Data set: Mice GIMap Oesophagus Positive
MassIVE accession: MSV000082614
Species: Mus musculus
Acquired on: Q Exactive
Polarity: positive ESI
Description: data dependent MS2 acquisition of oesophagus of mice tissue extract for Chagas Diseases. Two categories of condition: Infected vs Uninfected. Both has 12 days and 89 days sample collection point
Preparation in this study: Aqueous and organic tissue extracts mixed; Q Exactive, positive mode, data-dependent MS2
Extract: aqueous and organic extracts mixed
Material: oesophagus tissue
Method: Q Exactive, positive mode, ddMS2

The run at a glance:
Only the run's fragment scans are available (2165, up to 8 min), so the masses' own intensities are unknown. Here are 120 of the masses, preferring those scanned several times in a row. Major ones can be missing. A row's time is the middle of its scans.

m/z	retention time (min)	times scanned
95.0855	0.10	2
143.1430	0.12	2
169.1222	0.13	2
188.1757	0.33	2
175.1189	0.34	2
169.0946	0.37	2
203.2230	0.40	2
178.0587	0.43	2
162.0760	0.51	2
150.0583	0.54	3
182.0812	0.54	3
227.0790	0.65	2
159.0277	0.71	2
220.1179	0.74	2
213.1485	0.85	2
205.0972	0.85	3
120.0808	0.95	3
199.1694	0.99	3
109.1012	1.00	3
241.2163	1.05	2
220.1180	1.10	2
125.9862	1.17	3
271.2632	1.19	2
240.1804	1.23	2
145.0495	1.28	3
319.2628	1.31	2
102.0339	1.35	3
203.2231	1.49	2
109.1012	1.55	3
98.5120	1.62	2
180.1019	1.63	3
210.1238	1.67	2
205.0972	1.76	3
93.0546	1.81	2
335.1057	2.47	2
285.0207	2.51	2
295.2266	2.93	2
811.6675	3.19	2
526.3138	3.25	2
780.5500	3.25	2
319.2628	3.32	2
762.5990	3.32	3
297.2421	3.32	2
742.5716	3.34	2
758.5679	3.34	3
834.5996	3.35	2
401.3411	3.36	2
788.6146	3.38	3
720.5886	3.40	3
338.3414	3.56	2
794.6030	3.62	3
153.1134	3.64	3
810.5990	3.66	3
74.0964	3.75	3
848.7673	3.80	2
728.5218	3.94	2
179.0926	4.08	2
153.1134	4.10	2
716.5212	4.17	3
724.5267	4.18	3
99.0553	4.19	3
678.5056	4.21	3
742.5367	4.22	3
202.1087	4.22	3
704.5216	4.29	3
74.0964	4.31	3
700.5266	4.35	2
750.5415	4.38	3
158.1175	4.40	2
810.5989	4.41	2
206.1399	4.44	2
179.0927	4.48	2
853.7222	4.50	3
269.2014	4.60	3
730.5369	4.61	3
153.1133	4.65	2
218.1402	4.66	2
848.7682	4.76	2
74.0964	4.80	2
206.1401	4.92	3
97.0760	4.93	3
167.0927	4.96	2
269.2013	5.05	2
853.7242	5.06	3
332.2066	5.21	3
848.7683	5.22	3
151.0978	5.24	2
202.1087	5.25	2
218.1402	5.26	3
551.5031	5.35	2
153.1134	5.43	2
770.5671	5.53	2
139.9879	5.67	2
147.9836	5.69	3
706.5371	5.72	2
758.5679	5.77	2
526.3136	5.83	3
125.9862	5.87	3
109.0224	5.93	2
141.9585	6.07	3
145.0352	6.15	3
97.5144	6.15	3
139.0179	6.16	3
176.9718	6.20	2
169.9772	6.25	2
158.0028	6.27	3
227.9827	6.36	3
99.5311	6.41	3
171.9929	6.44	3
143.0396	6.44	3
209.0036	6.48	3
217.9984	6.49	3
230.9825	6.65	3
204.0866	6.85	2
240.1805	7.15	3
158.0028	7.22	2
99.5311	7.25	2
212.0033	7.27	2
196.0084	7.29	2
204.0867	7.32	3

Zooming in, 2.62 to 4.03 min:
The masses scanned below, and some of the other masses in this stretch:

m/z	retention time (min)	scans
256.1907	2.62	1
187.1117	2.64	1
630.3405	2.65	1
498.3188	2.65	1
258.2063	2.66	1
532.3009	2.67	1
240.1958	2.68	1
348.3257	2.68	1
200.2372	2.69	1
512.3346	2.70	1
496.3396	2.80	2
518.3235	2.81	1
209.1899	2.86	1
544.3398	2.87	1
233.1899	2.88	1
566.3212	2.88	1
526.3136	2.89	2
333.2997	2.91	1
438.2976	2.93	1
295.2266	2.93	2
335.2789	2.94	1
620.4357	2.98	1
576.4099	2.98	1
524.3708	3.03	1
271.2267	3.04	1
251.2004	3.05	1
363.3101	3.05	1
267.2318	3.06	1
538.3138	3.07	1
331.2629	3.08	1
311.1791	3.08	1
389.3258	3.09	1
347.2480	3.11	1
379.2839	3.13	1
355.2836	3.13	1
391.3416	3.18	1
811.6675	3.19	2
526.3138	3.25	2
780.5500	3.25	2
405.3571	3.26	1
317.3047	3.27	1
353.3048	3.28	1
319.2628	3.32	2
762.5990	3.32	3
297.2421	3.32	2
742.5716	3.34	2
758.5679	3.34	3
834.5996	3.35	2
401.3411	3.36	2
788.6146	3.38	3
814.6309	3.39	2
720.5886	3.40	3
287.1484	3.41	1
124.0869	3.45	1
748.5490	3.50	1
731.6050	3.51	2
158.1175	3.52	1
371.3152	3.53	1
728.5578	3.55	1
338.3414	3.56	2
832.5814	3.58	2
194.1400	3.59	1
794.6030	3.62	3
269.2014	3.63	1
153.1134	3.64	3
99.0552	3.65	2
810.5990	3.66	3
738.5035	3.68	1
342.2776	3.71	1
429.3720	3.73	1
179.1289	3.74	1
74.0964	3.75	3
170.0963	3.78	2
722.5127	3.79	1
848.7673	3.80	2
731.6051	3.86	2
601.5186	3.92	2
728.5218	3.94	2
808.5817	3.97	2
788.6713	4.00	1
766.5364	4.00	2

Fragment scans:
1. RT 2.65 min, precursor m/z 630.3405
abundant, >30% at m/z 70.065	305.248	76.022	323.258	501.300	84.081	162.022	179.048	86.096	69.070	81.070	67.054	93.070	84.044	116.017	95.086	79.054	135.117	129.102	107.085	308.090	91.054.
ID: Losses from the precursor: C5H7NO3 to 501.300. Small ions: 135.117 C10H15+, 129.102 C6H13N2O+, 107.085 C8H11+, 95.086 C7H11+, 93.070 C7H9+, 91.054 C7H7+, 86.096 C5H12N+, 84.081 C5H10N+, 84.044 C4H6NO+, 81.070 C6H9+, 79.054 C6H7+, 70.065 C4H8N+, 69.070 C5H9+, 67.054 C5H7+. No confident formula. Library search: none.

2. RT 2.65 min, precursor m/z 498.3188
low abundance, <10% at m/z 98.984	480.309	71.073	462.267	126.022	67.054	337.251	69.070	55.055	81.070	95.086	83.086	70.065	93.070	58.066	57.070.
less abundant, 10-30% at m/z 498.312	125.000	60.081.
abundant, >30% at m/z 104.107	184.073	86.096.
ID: A weak lead: LPC 15:0;O, C23H48NO8P, [M+H]+. Estimated probability 0.85.
Peaks: 60.081: C3H10N+; 86.096: C5H12N+; 98.984: H4O4P+; 104.107: C5H14NO+; 125.000: C2H6O4P+; 184.073: C5H15NO4P+; 480.309: C23H47NO7P+ loss of H2O

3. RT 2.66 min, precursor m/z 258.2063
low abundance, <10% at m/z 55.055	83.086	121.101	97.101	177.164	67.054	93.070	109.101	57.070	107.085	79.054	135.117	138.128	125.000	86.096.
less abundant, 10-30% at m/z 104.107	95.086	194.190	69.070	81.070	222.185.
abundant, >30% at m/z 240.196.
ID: C14H28NO3+; most likely C14H27NO3 as [M+H]+. No structure assigned. Estimated probability 0.97.
Peaks: 55.055: C4H7+; 57.070: C4H9+; 67.054: C5H7+ loss of C9H21NO3; 69.070: C5H9+ loss of C9H19NO3; 79.054: C6H7+; 81.070: C6H9+ loss of C8H19NO3; 83.086: C6H11+ loss of C8H17NO3; 93.070: C7H9+; 95.086: C7H11+ loss of C7H17NO3; 97.101: C7H13+ loss of C7H15NO3; 104.107: C5H14NO+ loss of C9H14O2; 107.085: C8H11+; 109.101: C8H13+ loss of C6H15NO3; 121.101: C9H13+; 135.117: C10H15+; 138.128: C9H16N+ loss of C5H12O3; 177.164: C13H21+; 194.190: C13H24N+ loss of CH2O2 + H2O; 222.185: C14H24NO+ loss of 2 H2O; 240.196: C14H26NO2+ loss of H2O
Possible structures for C14H27NO3 [M+H]+ (probability): 14-amino-14-oxotetradecanoic acid, NC(=O)CCCCCCCCCCCCC(=O)O (in silico): 12%; 14-amino-7-oxotetradecanoic acid, NCCCCCCCC(=O)CCCCCC(=O)O: 6%; none of these: 82%

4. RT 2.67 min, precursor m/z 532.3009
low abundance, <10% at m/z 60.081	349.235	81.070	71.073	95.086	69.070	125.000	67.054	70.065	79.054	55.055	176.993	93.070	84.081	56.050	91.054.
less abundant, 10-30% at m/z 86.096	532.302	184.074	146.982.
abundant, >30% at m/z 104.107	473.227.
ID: C24H48NNaO8P+; most likely C24H48NO8P as [M+Na]+. No structure assigned. Estimated probability 0.92. Class: Glycerophospholipids.
Peaks: 60.081: C3H10N+; 81.070: C6H9+; 86.096: C5H12N+; 95.086: C7H11+; 104.107: C5H14NO+; 146.982: C2H5NaO4P+; 349.235: C19H34NaO4+ loss of C5H14NO4P; 473.227: C21H39NaO8P+ loss of C3H9N; 532.302: C24H48NNaO8P+ (precursor)

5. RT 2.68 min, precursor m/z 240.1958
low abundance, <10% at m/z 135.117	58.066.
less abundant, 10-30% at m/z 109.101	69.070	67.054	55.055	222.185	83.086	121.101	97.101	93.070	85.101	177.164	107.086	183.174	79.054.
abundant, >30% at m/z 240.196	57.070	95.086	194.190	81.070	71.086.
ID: Comes out with scan 3, and together they fit one molecule, C14H27NO3, as [M+H]+ there and [M+H-H2O]+ here. That would make the ion C14H26NO2+.
Peaks: 55.055: C4H7+ loss of C10H19NO2; 57.070: C4H9+ loss of C10H17NO2; 58.066: C3H8N+ loss of C11H18O2; 67.054: C5H7+ loss of C9H19NO2; 69.070: C5H9+ loss of C9H17NO2; 71.086: C5H11+ loss of C9H15NO2; 79.054: C6H7+ loss of C8H19NO2; 81.070: C6H9+ loss of C8H17NO2; 83.086: C6H11+ loss of C8H15NO2; 85.101: C6H13+ loss of C8H13NO2; 93.070: C7H9+ loss of C7H17NO2; 95.086: C7H11+ loss of C7H15NO2; 97.101: C7H13+ loss of C7H13NO2; 107.086: C8H11+ loss of C6H15NO2; 109.101: C8H13+ loss of C6H13NO2; 121.101: C9H13+ loss of C5H13NO2; 135.117: C10H15+ loss of C4H11NO2; 177.164: C13H21+ loss of CH5NO2; 183.174: C12H23O+ loss of C2H3NO; 194.190: C13H24N+ loss of CH2O2; 222.185: C14H24NO+ loss of H2O; 240.196: C14H26NO2+ (precursor)

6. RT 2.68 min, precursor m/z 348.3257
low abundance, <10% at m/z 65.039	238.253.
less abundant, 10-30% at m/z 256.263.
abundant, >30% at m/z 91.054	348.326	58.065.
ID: Composition C23H42NO+; not identified further. Estimated probability 1.00. Class: Benzene and substituted derivatives.
Peaks: 58.065: C3H8N+; 91.054: C7H7+; 256.263: C16H34NO+ loss of C7H8; 348.326: C23H42NO+ (precursor)

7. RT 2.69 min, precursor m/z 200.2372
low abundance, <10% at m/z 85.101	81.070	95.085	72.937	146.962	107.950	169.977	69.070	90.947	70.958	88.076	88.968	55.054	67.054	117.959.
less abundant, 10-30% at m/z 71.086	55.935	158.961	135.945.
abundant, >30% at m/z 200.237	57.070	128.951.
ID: C13H30N+; most likely C13H26 as [M+NH4]+. No structure assigned.

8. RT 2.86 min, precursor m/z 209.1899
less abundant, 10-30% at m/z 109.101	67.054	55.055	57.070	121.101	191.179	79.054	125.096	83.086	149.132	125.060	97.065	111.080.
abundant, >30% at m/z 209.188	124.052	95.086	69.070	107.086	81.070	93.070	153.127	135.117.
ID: Composition C14H25O+; not identified further. Estimated probability 1.00.
Peaks: 55.055: C4H7+ loss of C10H18O; 57.070: C4H9+ loss of C10H16O; 67.054: C5H7+ loss of C9H18O; 69.070: C5H9+ loss of C9H16O; 79.054: C6H7+ loss of C8H18O; 81.070: C6H9+ loss of C8H16O; 83.086: C6H11+ loss of C8H14O; 93.070: C7H9+ loss of C7H16O; 95.086: C7H11+ loss of C7H14O; 97.065: C6H9O+ loss of C8H16; 107.086: C8H11+ loss of C6H14O; 109.101: C8H13+ loss of C6H12O; 111.080: C7H11O+ loss of C7H14; 121.101: C9H13+ loss of C5H12O; 125.096: C8H13O+ loss of C6H12; 135.117: C10H15+ loss of C4H10O; 149.132: C11H17+ loss of C3H8O; 153.127: C10H17O+ loss of C4H8; 191.179: C14H23+ loss of H2O; 209.188: C14H25O+ (precursor)

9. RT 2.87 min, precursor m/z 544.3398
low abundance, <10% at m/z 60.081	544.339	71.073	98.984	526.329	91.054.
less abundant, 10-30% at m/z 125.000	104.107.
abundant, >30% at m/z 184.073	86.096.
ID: [M+H]+ of LPC 20:4, C28H50NO7P (rule-based lipid annotation).
Peaks: 60.081: C3H10N+; 86.096: C5H12N+; 104.107: C5H14NO+; 125.000: C2H6O4P+; 184.073: C5H15NO4P+; 544.339: C28H51NO7P+ (precursor)

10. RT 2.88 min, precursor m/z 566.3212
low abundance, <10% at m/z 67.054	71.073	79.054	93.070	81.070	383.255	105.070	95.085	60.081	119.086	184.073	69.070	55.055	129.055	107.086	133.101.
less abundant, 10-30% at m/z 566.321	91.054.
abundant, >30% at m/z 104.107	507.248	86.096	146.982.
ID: Elutes with scan 9, and together they fit one molecule, C28H50NO7P, as [M+H]+ there and [M+Na]+ here. A weak lead: LPC 20:4, C28H50NO7P, [M+Na]+. Estimated probability 0.55.
Peaks: 60.081: C3H10N+; 67.054: C5H7+; 79.054: C6H7+; 81.070: C6H9+; 86.096: C5H12N+; 91.054: C7H7+; 93.070: C7H9+; 95.085: C7H11+; 104.107: C5H14NO+; 105.070: C8H9+; 119.086: C9H11+; 146.982: C2H5NaO4P+; 507.248: C25H41NaO7P+ loss of C3H9N; 566.321: C28H50NNaO7P+ (precursor)

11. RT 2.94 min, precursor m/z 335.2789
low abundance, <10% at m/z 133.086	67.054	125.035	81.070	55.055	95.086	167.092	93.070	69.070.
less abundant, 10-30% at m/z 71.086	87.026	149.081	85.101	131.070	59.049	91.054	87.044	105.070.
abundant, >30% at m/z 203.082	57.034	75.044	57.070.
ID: Best ion formula, uncertain: C18H39O5+. Estimated probability 0.76. Class: Glycerolipids.
Peaks: 55.055: C4H7+; 57.034: C3H5O+; 57.070: C4H9+; 59.049: C3H7O+; 67.054: C5H7+; 69.070: C5H9+; 71.086: C5H11+; 75.044: C3H7O2+; 81.070: C6H9+; 85.101: C6H13+; 87.044: C4H7O2+; 91.054: C7H7+; 93.070: C7H9+; 95.086: C7H11+; 105.070: C8H9+; 131.070: C6H11O3+; 149.081: C6H13O4+ loss of C12H26O

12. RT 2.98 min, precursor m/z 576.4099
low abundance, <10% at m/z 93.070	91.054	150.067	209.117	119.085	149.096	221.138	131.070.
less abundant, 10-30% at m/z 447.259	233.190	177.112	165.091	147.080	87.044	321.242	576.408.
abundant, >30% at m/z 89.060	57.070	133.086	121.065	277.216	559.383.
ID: [M+NH4]+ of C30H54O9; best candidate, uncertain: Anapoe-X-114, CC(C)(C)CC(C)(C)c1ccc(OCCOCCOCCOCCOCCOCCOCCOCCO)cc1. Estimated probability 0.54.
Peaks: 57.070: C4H9+; 87.044: C4H7O2+; 89.060: C4H9O2+; 91.054: C7H7+; 93.070: C7H9+; 119.085: C9H11+; 121.065: C8H9O+; 131.070: C6H11O3+; 133.086: C6H13O3+; 147.080: C10H11O+; 149.096: C10H13O+; 165.091: C10H13O2+; 177.112: C8H17O4+; 209.117: C12H17O3+; 221.138: C10H21O5+; 233.190: C16H25O+; 277.216: C18H29O2+; 447.259: C22H39O9+ loss of C8H19N; 559.383: C30H55O9+ loss of NH3; 576.408: C30H58NO9+ (precursor)
Possible structures for C30H54O9 [M+NH4]+ (probability): Anapoe-X-114, CC(C)(C)CC(C)(C)c1ccc(OCCOCCOCCOCCOCCOCCOCCOCCO)cc1: 54%; CCCCCCCCc1ccc(OCCOCCOCCOCCOCCOCCOCCOCCO)cc1: 11%; none of these: 35%

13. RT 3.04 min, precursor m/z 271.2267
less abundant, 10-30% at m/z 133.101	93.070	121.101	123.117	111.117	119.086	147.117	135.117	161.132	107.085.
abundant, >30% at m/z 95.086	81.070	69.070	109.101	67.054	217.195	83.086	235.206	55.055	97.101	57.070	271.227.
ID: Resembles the [M+H-H2O]+ spectrum of 8-hydroxy-8-(3-octyloxiran-2-yl)octanoic acid (CCCCCCCCC1OC1C(O)CCCCCCC(=O)O, m/z 297.2424); the precursor differs by -C2H2. (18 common, 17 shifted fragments) That gives C16H31O3+. The formula is firmer than the structure.
Peaks: 55.055: C4H7+; 57.070: C4H9+; 67.054: C5H7+; 69.070: C5H9+; 81.070: C6H9+ loss of C10H22O3; 83.086: C6H11+ loss of C10H20O3; 93.070: C7H9+; 95.086: C7H11+ loss of C9H20O3; 97.101: C7H13+ loss of C9H18O3; 107.085: C8H11+; 109.101: C8H13+ loss of C8H18O3; 111.117: C8H15+ loss of C8H16O3; 119.086: C9H11+; 121.101: C9H13+; 123.117: C9H15+ loss of C7H16O3; 133.101: C10H13+; 135.117: C10H15+; 147.117: C11H15+; 217.195: C16H25+ loss of 3 H2O; 235.206: C16H27O+ loss of 2 H2O; 271.227: C16H31O3+ (precursor)

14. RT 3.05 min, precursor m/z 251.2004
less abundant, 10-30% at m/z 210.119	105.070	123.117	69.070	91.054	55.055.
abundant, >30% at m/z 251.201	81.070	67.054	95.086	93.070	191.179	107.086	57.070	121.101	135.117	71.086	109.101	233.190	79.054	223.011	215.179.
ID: Composition C16H27O2+; not identified further. Estimated probability 1.00. Class: Fatty Acyls.
Peaks: 55.055: C4H7+ loss of C12H20O2; 57.070: C4H9+ loss of C12H18O2; 67.054: C5H7+ loss of C11H20O2; 69.070: C5H9+ loss of C11H18O2; 71.086: C5H11+ loss of C11H16O2; 79.054: C6H7+ loss of C10H20O2; 81.070: C6H9+ loss of C10H18O2; 91.054: C7H7+ loss of C9H20O2; 93.070: C7H9+ loss of C9H18O2; 95.086: C7H11+ loss of C9H16O2; 105.070: C8H9+ loss of C8H18O2; 107.086: C8H11+ loss of C8H16O2; 109.101: C8H13+ loss of C8H14O2; 121.101: C9H13+ loss of C7H14O2; 123.117: C9H15+ loss of C7H12O2; 135.117: C10H15+ loss of C6H12O2; 191.179: C14H23+ loss of C2H4O2; 215.179: C16H23+ loss of 2 H2O; 233.190: C16H25O+ loss of H2O; 251.201: C16H27O2+ (precursor)

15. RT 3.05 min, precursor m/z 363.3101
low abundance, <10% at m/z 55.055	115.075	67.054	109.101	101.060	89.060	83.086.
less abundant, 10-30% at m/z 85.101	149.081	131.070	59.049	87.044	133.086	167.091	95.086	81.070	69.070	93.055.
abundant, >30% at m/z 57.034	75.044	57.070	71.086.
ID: [M+H]+ of C20H42O5; a weak lead is 3-(2-hydroxy-3-tetradecoxypropoxy)propane-1,2-diol, CCCCCCCCCCCCCCOCC(O)COCC(O)CO or something close to it. Estimated probability 0.50.
Peaks: 55.055: C4H7+; 57.034: C3H5O+; 57.070: C4H9+; 59.049: C3H7O+; 67.054: C5H7+; 69.070: C5H9+; 71.086: C5H11+; 75.044: C3H7O2+; 81.070: C6H9+; 83.086: C6H11+; 85.101: C6H13+; 87.044: C4H7O2+; 93.055: C3H9O3+; 95.086: C7H11+; 101.060: C5H9O2+; 109.101: C8H13+; 115.075: C6H11O2+; 131.070: C6H11O3+; 149.081: C6H13O4+; 167.091: C6H15O5+ loss of C14H28

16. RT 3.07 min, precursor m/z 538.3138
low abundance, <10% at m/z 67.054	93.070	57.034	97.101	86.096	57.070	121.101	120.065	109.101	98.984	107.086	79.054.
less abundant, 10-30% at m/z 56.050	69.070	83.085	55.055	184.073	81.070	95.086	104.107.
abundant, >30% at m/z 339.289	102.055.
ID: C25H49NO9P+; most likely C25H48NO9P as [M+H]+. No structure assigned. Estimated probability 0.99. Class: Glycerophospholipids.
Peaks: 55.055: C4H7+; 56.050: C3H6N+; 57.034: C3H5O+; 57.070: C4H9+; 67.054: C5H7+; 69.070: C5H9+; 79.054: C6H7+; 81.070: C6H9+; 83.085: C6H11+; 86.096: C5H12N+; 93.070: C7H9+; 95.086: C7H11+; 97.101: C7H13+; 98.984: H4O4P+; 102.055: C4H8NO2+; 104.107: C5H14NO+; 107.086: C8H11+; 109.101: C8H13+; 120.065: C4H10NO3+; 121.101: C9H13+; 184.073: C5H15NO4P+; 339.289: C21H39O3+ loss of C4H10NO6P
Possible structures for C25H48NO9P [M+H]+ (probability): CCCCCCCCC=CCCCCCCCC(=O)OCC(O)COP(=O)(O)OC(C)C(N)C(=O)O: 20%; none of these: 80%

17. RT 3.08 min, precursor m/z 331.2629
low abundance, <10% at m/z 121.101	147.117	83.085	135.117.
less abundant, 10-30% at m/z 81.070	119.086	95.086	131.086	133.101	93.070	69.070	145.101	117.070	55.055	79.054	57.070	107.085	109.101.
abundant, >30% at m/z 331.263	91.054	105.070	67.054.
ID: Composition C22H35O2+; not identified further. Estimated probability 1.00.
Peaks: 55.055: C4H7+; 57.070: C4H9+; 67.054: C5H7+; 69.070: C5H9+; 79.054: C6H7+; 81.070: C6H9+; 83.085: C6H11+; 91.054: C7H7+; 93.070: C7H9+; 95.086: C7H11+; 105.070: C8H9+; 107.085: C8H11+; 109.101: C8H13+; 117.070: C9H9+; 119.086: C9H11+; 121.101: C9H13+; 131.086: C10H11+; 133.101: C10H13+ loss of C12H22O2; 135.117: C10H15+ loss of C12H20O2; 145.101: C11H13+ loss of C11H22O2; 147.117: C11H15+ loss of C11H20O2; 331.263: C22H35O2+ (precursor)

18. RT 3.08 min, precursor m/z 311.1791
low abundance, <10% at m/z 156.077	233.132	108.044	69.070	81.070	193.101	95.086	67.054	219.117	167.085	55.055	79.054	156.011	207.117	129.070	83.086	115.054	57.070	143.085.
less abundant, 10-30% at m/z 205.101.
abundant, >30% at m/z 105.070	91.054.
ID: Candidate ion formulas, none certain: C24H23+, score 0.78. Assuming C24H23+: assigned product ions: 233.132 C18H17+, 219.117 C17H15+, 207.117 C16H15+, 205.101 C16H13+, 193.101 C15H13+, 167.085 C13H11+, 129.070 C10H9+, 105.070 C8H9+, 95.086 C7H11+, 91.054 C7H7+, 83.086 C6H11+, 81.070 C6H9+, 79.054 C6H7+, 69.070 C5H9+, 67.054 C5H7+, 55.055 C4H7+. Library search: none.

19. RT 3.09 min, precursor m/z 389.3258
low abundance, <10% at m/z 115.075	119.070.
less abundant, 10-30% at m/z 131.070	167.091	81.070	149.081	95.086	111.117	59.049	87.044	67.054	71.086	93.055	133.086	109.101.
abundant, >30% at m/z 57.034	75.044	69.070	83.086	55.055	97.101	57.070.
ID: C22H45O5+; most likely C22H44O5 as [M+H]+. No structure assigned. Estimated probability 0.89.
Peaks: 55.055: C4H7+; 57.034: C3H5O+; 57.070: C4H9+; 59.049: C3H7O+; 67.054: C5H7+; 69.070: C5H9+; 71.086: C5H11+; 75.044: C3H7O2+; 81.070: C6H9+; 83.086: C6H11+; 87.044: C4H7O2+; 93.055: C3H9O3+; 95.086: C7H11+; 97.101: C7H13+; 109.101: C8H13+; 111.117: C8H15+; 115.075: C6H11O2+; 119.070: C5H11O3+; 131.070: C6H11O3+; 149.081: C6H13O4+; 167.091: C6H15O5+
Possible structures for C22H44O5 [M+H]+ (probability): CC(=CCCOCC(O)COCC(O)CO)CCCC(C)CCCC(C)C: 19%; CCCCCCC=CCCCCCCCCOCC(O)COCC(O)CO (in silico): 12%; none of these: 69%

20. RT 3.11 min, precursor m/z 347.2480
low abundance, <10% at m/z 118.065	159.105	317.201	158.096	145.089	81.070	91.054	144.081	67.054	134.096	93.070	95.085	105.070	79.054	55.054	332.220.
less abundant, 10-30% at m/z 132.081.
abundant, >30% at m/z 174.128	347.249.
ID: Composition C24H31N2+; not identified further. Estimated probability 0.96. Class: Quinolines and derivatives. Another ion of the same compound would help confirm this.
Peaks: 118.065: C8H8N+; 132.081: C9H10N+; 174.128: C12H16N+ loss of C12H15N; 347.249: C24H31N2+ (precursor)

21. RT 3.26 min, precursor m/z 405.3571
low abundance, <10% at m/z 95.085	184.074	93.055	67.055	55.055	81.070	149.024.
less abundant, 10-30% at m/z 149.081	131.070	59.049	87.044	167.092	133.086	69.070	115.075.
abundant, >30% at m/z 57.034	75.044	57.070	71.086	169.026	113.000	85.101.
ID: [M+H]+ of C23H48O5; a weak lead is 3-(1-hexadecoxy-3-methoxypropan-2-yl)oxypropane-1,2-diol, CCCCCCCCCCCCCCCCOCC(COC)OCC(O)CO or something close to it. Estimated probability 0.52.
Peaks: 55.055: C4H7+; 57.034: C3H5O+; 57.070: C4H9+; 59.049: C3H7O+; 67.055: C5H7+; 69.070: C5H9+; 71.086: C5H11+; 75.044: C3H7O2+; 81.070: C6H9+; 85.101: C6H13+; 87.044: C4H7O2+; 93.055: C3H9O3+; 95.085: C7H11+; 115.075: C6H11O2+; 131.070: C6H11O3+; 149.081: C6H13O4+; 167.092: C6H15O5+

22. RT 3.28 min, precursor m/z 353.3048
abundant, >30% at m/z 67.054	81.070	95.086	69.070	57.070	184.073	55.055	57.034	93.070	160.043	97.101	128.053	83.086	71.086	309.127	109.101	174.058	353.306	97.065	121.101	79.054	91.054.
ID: Small ions: 121.101 C9H13+, 109.101 C8H13+, 97.101 C7H13+, 97.065 C6H9O+, 95.086 C7H11+, 93.070 C7H9+, 91.054 C7H7+, 83.086 C6H11+, 81.070 C6H9+, 79.054 C6H7+, 71.086 C5H11+, 69.070 C5H9+, 67.054 C5H7+, 57.070 C4H9+, 57.034 C3H5O+, 55.055 C4H7+. No confident formula. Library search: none.

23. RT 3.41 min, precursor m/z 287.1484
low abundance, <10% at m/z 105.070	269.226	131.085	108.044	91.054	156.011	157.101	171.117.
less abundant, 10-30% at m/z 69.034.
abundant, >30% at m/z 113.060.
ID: C14H23O6+; most likely C14H22O6 as [M+H]+. No structure assigned. Estimated probability 0.87.
Peaks: 69.034: C4H5O+; 105.070: C8H9+ loss of C6H14O6; 113.060: C6H9O2+ loss of C8H14O4
Possible structures for C14H22O6 [M+H]+ (probability): C=C(C)C(=O)OCCOCCOCCOC(=O)C(=C)C: 37%; C=C(C)C(=O)OC(C)OCCOC(C)OC(=O)C(=C)C: 7%; none of these: 56%

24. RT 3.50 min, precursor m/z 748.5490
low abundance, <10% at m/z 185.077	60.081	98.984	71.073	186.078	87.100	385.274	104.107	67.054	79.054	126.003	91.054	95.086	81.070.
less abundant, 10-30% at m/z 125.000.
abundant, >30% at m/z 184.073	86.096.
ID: Probably PC 32:1;O, C40H78NO9P, as [M+H]+. Estimated probability 0.80.
Peaks: 60.081: C3H10N+; 86.096: C5H12N+; 98.984: H4O4P+; 125.000: C2H6O4P+; 184.073: C5H15NO4P+

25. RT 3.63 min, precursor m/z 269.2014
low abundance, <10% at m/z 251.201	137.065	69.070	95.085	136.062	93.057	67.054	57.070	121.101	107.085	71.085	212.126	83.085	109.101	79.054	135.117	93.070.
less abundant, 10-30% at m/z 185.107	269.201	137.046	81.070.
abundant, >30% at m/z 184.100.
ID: Likely 6PPD, CC(C)CC(C)Nc1ccc(Nc2ccccc2)cc1 (C18H24N2, [M+H]+). Estimated probability 0.77.
Peaks: 57.070: C4H9+; 67.054: C5H7+; 69.070: C5H9+; 71.085: C5H11+ loss of C13H14N2; 81.070: C6H9+ loss of C12H16N2; 83.085: C6H11+ loss of C12H14N2; 95.085: C7H11+ loss of C11H14N2; 107.085: C8H11+ loss of C10H14N2; 109.101: C8H13+ loss of C10H12N2; 121.101: C9H13+ loss of C9H12N2; 184.100: C12H12N2+•; 185.107: C12H13N2+ loss of C6H12; 269.201: C18H25N2+ (precursor)
Possible structures for C18H24N2 [M+H]+ (probability): 6PPD, CC(C)CC(C)Nc1ccc(Nc2ccccc2)cc1: 77%; none of these: 23%

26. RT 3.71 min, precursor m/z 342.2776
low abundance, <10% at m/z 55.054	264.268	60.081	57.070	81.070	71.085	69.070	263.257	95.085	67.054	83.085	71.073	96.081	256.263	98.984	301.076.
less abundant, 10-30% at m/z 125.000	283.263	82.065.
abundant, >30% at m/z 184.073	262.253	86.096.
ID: Small ions: 86.096 C5H12N+, 82.065 C5H8N+, 81.070 C6H9+, 71.085 C5H11+, 69.070 C5H9+, 60.081 C3H10N+, 57.070 C4H9+, 55.054 C4H7+. No confident formula. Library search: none.

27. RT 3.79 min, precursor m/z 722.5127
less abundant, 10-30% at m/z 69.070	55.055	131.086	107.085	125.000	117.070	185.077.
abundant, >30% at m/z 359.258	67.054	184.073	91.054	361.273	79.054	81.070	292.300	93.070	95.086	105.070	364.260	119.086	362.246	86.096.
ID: Best ion formula, uncertain: C41H73NO7P+. Estimated probability 0.87.
Peaks: 55.055: C4H7+; 67.054: C5H7+; 69.070: C5H9+; 79.054: C6H7+; 81.070: C6H9+; 86.096: C5H12N+; 91.054: C7H7+; 93.070: C7H9+; 95.086: C7H11+; 105.070: C8H9+; 107.085: C8H11+; 117.070: C9H9+; 119.086: C9H11+; 125.000: C2H6O4P+; 131.086: C10H11+; 184.073: C5H15NO4P+; 292.300: C20H38N+; 359.258: C23H35O3+; 361.273: C23H37O3+; 362.246: C18H37NO4P+; 364.260: C18H39NO4P+

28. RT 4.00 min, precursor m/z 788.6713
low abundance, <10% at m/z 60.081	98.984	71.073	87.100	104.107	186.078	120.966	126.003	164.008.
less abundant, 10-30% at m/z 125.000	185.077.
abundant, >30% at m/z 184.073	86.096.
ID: Small ions: 86.096 C5H12N+, 60.081 C3H10N+. No confident formula. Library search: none.

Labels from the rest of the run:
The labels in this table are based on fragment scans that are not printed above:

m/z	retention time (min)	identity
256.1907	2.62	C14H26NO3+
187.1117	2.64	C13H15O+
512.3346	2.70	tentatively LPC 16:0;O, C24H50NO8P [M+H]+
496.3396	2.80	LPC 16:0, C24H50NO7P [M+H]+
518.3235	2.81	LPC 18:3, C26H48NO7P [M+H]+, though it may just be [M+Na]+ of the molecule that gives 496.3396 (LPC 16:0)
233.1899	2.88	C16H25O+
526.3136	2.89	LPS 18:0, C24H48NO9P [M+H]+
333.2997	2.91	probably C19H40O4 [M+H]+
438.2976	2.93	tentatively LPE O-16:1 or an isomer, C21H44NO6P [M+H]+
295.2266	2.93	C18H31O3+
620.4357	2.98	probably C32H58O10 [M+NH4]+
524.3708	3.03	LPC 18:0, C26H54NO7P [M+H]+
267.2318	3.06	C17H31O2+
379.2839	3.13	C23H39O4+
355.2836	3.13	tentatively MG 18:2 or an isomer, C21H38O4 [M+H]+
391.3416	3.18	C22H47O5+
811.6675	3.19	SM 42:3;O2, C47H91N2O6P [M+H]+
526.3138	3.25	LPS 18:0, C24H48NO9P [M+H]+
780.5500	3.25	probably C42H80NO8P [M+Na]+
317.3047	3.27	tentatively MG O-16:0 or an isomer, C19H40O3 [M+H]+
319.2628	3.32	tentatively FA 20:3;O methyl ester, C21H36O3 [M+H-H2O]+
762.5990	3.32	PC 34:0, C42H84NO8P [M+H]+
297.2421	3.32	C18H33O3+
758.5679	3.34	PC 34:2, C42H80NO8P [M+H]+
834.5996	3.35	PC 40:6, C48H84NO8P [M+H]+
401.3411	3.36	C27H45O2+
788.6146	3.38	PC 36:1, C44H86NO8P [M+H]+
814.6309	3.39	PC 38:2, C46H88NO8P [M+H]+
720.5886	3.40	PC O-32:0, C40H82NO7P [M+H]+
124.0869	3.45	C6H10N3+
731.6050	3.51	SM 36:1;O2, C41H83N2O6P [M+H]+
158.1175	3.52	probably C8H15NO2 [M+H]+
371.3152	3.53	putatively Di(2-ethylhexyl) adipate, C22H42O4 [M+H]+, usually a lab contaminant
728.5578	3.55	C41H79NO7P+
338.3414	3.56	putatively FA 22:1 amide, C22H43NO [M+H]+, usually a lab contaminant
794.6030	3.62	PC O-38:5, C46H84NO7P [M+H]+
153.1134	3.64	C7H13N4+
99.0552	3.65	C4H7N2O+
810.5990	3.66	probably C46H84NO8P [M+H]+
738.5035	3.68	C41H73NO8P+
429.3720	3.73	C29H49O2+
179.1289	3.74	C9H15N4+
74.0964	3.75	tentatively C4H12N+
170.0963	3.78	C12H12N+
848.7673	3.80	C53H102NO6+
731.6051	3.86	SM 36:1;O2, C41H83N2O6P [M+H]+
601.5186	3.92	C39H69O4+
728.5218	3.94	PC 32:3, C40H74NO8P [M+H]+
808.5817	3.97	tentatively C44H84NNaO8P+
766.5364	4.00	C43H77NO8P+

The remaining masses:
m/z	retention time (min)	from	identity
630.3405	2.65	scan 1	unknown
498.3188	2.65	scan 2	tentatively LPC 15:0;O, C23H48NO8P [M+H]+
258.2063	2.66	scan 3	probably C14H27NO3 [M+H]+
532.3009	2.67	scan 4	probably C24H48NO8P [M+Na]+
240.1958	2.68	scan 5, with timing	probably [M+H-H2O]+ of the molecule that gives 258.2063 (C14H27NO3)
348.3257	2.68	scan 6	C23H42NO+
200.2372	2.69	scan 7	probably C13H26 [M+NH4]+
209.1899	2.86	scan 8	C14H25O+
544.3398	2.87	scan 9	LPC 20:4, C28H50NO7P [M+H]+
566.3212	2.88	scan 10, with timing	probably [M+Na]+ of the molecule that gives 544.3398 (LPC 20:4)
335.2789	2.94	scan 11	tentatively C18H39O5+
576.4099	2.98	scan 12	tentatively Anapoe-X-114, C30H54O9 [M+NH4]+, usually a lab contaminant
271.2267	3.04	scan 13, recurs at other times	C16H31O3+ (perhaps background, or a peak's tail)
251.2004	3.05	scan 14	C16H27O2+
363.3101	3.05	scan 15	tentatively 3-(2-hydroxy-3-tetradecoxypropoxy)propane-1,2-diol or an isomer, C20H42O5 [M+H]+, usually a lab contaminant
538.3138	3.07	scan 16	probably C25H48NO9P [M+H]+
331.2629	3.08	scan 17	C22H35O2+
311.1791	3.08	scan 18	unknown
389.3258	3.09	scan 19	probably C22H44O5 [M+H]+
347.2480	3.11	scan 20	probably C24H31N2+
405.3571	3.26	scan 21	tentatively 3-(1-hexadecoxy-3-methoxypropan-2-yl)oxypropane-1,2-diol or an isomer, C23H48O5 [M+H]+
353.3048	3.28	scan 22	unknown
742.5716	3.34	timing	probably [M+Na]+ of the molecule that gives 720.5886 (PC O-32:0)
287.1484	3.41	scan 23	probably C14H22O6 [M+H]+
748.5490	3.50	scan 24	likely PC 32:1;O, C40H78NO9P [M+H]+
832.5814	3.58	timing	probably [M+Na]+ of the molecule that gives 810.5990 (C46H84NO8P)
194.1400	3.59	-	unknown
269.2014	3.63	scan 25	likely 6PPD, C18H24N2 [M+H]+, usually a lab contaminant
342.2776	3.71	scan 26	unknown
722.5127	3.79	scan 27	tentatively C41H73NO7P+
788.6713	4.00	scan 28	unknown

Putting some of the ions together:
- At 2.66 min, 2 masses probably come from one molecule, C14H27NO3: 258.2063 [M+H]+ and 240.1958 [M+H-H2O]+.
- At 2.87 min, 2 masses probably come from one molecule, LPC 20:4 (C28H50NO7P): 544.3398 [M+H]+ and 566.3212 [M+Na]+.
- At 3.40 min, 2 masses probably come from one molecule, PC O-32:0 (C40H82NO7P): 720.5886 [M+H]+ and 742.5716 [M+Na]+.
- At 3.66 min, 2 masses probably come from one molecule, C46H84NO8P: 810.5990 [M+H]+ and 832.5814 [M+Na]+.